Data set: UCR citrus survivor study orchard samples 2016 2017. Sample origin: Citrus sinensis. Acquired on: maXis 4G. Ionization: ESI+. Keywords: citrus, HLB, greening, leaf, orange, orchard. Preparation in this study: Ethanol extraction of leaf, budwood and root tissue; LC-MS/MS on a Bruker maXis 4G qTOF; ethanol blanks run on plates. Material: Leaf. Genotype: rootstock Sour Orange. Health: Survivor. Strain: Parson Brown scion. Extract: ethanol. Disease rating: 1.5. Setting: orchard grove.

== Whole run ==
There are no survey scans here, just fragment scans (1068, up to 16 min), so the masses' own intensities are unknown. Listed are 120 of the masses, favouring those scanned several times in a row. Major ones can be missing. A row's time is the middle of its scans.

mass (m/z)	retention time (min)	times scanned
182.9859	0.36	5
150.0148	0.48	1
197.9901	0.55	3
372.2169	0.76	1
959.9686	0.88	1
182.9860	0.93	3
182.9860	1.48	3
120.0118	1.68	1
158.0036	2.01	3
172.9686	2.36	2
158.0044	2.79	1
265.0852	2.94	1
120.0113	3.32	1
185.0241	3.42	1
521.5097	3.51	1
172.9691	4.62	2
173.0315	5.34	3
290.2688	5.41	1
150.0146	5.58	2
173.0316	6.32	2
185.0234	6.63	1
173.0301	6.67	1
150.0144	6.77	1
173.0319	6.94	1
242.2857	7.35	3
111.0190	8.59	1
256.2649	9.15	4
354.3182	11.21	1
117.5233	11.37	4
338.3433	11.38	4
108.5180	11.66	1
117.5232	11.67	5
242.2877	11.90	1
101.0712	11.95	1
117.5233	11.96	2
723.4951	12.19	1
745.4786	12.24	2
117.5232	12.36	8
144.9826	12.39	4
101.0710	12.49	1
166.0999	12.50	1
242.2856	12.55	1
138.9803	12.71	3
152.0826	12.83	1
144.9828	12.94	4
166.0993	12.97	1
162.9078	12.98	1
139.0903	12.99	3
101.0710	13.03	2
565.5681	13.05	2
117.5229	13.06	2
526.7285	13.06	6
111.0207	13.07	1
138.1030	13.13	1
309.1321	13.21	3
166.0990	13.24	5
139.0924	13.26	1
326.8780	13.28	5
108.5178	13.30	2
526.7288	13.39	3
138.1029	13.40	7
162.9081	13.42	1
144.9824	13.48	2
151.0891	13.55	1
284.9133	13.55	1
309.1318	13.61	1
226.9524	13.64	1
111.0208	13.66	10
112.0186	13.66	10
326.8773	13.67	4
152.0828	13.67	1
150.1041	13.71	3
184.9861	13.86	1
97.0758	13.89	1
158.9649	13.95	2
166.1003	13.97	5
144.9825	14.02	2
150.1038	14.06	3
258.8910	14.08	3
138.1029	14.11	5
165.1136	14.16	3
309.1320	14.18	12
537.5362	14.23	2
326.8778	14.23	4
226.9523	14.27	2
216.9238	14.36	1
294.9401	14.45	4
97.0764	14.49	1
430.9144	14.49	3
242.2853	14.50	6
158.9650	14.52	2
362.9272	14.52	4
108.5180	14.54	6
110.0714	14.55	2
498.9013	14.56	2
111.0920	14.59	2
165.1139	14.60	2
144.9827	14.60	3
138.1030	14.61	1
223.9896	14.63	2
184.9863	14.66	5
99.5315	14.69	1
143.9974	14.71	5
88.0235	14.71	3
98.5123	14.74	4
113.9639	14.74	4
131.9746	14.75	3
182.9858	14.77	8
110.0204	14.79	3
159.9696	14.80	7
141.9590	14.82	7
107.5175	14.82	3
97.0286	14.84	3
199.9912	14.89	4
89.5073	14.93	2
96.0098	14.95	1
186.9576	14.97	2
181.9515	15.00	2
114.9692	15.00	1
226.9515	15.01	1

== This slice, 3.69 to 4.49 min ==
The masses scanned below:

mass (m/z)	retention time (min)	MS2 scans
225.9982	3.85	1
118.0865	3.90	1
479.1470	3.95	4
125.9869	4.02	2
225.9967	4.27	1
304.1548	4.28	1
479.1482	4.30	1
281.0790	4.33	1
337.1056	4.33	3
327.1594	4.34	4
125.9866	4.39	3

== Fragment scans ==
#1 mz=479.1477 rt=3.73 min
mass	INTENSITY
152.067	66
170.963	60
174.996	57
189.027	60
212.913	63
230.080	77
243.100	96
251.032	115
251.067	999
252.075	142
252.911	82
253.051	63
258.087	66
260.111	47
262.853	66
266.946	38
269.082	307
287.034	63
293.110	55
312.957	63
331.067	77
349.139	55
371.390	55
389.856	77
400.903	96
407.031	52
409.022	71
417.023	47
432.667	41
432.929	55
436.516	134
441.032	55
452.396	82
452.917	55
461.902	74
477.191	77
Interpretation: Composition C28H24NaO6+; not identified further. A better scan would help confirm this.
Peak formulas, by exact mass:
  251.067 C14H12NaO3+
  253.051 C15H9O4+
  269.082 C16H13O4+

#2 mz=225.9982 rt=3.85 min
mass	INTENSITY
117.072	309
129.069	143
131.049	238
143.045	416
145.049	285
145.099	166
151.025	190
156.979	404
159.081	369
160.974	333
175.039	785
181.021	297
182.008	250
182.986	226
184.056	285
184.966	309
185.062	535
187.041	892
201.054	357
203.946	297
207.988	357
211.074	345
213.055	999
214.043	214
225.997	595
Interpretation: Losses from the precursor: H2O to 207.988, CO2 to 182.008.

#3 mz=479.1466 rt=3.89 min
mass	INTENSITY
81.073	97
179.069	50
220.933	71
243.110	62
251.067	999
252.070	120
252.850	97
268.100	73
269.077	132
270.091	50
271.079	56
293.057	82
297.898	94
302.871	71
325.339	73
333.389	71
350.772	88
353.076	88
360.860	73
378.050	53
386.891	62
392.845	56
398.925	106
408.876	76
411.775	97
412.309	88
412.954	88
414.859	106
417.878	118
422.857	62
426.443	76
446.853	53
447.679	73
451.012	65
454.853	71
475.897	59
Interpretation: Composition C28H24NaO6+; not identified further. A better scan would help confirm this.
Peak formulas, by exact mass:
  251.067 C14H12NaO3+
  269.077 C14H14NaO4+
  353.076 C21H14NaO4+

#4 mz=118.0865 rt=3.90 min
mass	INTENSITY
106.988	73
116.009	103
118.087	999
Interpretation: Composition C5H12NO2+; not identified further.

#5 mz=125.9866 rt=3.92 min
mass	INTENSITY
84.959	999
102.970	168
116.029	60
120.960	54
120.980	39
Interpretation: Ion formula probably C3H6Cl2N+. A better scan would help confirm this.
Peak formulas, by exact mass:
  84.959 CH3Cl2+ (C2H3N lost)

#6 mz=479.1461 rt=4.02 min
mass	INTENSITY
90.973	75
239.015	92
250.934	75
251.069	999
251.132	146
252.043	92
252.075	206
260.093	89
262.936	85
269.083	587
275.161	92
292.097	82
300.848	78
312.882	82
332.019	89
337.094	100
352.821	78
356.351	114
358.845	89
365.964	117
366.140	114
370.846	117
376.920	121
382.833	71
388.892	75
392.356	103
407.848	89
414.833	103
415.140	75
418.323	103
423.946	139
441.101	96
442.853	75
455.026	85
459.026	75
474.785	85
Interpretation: Composition C28H24NaO6+; not identified further. A better scan would help confirm this.

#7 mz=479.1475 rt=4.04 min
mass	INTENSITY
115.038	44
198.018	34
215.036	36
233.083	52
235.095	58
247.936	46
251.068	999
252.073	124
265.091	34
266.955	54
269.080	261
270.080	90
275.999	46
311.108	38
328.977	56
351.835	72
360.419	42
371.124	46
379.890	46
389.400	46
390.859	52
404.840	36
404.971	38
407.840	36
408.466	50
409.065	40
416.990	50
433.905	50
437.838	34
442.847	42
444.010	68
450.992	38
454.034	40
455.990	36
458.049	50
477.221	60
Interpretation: Composition C28H24NaO6+; not identified further. A better scan would help confirm this.
Peak formulas, by exact mass:
  115.038 C5H7O3+
  251.068 C14H12NaO3+

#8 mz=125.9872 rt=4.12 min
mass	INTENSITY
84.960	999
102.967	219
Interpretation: Reads as iron adduct ion (FeC3H6N2+). A better scan would help confirm this.

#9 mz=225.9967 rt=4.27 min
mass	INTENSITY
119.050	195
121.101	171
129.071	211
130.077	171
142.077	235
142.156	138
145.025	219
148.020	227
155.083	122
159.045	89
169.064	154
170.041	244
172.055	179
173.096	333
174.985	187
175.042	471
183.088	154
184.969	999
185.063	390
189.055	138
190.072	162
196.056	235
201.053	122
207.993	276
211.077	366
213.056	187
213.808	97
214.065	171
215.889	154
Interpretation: Not annotated.

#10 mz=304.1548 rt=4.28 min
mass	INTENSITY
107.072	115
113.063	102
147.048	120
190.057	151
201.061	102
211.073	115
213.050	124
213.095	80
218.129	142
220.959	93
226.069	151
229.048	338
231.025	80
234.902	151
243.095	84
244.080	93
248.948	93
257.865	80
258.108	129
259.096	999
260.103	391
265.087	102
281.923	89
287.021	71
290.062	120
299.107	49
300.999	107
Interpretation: Ion formula probably C17H22NO4+.
Peak formulas, by exact mass:
  211.073 C14H11O2+
  259.096 C15H15O4+ (C2H7N lost)

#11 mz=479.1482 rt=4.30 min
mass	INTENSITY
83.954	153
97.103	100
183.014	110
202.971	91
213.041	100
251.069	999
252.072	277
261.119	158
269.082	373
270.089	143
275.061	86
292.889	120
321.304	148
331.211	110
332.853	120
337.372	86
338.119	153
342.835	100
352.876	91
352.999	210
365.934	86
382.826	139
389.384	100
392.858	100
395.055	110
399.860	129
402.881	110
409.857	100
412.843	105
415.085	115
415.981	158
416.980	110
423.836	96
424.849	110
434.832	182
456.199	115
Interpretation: Ion formula probably C28H24NaO6+. A better scan would help confirm this. Some main peaks are unassigned, so the spectrum may be mixed.

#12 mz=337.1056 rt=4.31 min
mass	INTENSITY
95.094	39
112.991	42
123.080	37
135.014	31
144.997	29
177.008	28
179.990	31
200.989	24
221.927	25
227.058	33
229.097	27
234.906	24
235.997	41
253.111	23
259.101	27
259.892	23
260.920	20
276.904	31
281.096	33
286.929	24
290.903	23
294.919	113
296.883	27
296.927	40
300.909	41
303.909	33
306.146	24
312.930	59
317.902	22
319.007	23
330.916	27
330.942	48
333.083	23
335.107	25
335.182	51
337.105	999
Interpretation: Ion formula probably C18H18NaO5+. Another ion of the same compound would help confirm this.

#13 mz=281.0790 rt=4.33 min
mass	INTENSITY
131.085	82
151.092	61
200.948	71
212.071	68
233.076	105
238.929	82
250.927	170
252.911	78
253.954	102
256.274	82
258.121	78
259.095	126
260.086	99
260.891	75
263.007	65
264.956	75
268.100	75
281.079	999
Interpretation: Composition C15H14NaO4+; not identified further. Another ion of the same compound would help confirm this.

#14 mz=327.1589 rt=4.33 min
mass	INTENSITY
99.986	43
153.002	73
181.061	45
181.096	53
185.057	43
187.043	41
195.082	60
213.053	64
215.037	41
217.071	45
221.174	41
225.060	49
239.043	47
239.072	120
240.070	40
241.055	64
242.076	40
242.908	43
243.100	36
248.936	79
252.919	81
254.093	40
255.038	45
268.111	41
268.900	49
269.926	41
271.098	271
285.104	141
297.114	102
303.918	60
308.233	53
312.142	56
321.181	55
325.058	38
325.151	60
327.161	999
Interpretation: Ion formula probably C20H23O4+.

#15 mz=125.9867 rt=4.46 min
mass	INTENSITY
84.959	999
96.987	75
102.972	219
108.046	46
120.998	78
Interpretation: Ion formula probably C3H6Cl2N+. A better scan would help confirm this.
Peak formulas, by exact mass:
  84.959 CH3Cl2+ (C2H3N lost)

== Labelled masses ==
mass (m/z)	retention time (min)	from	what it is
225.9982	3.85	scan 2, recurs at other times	no label (perhaps background, or a peak's tail)
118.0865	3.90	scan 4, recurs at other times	probably C5H12NO2+ (perhaps background, or a peak's tail)
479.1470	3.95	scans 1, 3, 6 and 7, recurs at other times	probably C28H24NaO6+ (perhaps background, or a peak's tail)
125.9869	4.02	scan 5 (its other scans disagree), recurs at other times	tentatively C3H6Cl2N+ (perhaps background, or a peak's tail)
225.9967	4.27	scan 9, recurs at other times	no label (perhaps background, or a peak's tail)
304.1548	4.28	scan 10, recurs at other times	tentatively C17H22NO4+ (perhaps background, or a peak's tail)
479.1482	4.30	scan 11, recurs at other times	tentatively C28H24NaO6+ (the spectrum may be mixed) (perhaps background, or a peak's tail)
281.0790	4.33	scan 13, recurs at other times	probably C15H14NaO4+ (perhaps background, or a peak's tail)
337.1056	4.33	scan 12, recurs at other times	tentatively C18H18NaO5+ (perhaps background, or a peak's tail)
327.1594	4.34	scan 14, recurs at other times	tentatively C20H23O4+ (perhaps background, or a peak's tail)
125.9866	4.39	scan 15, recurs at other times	tentatively C3H6Cl2N+ (perhaps background, or a peak's tail)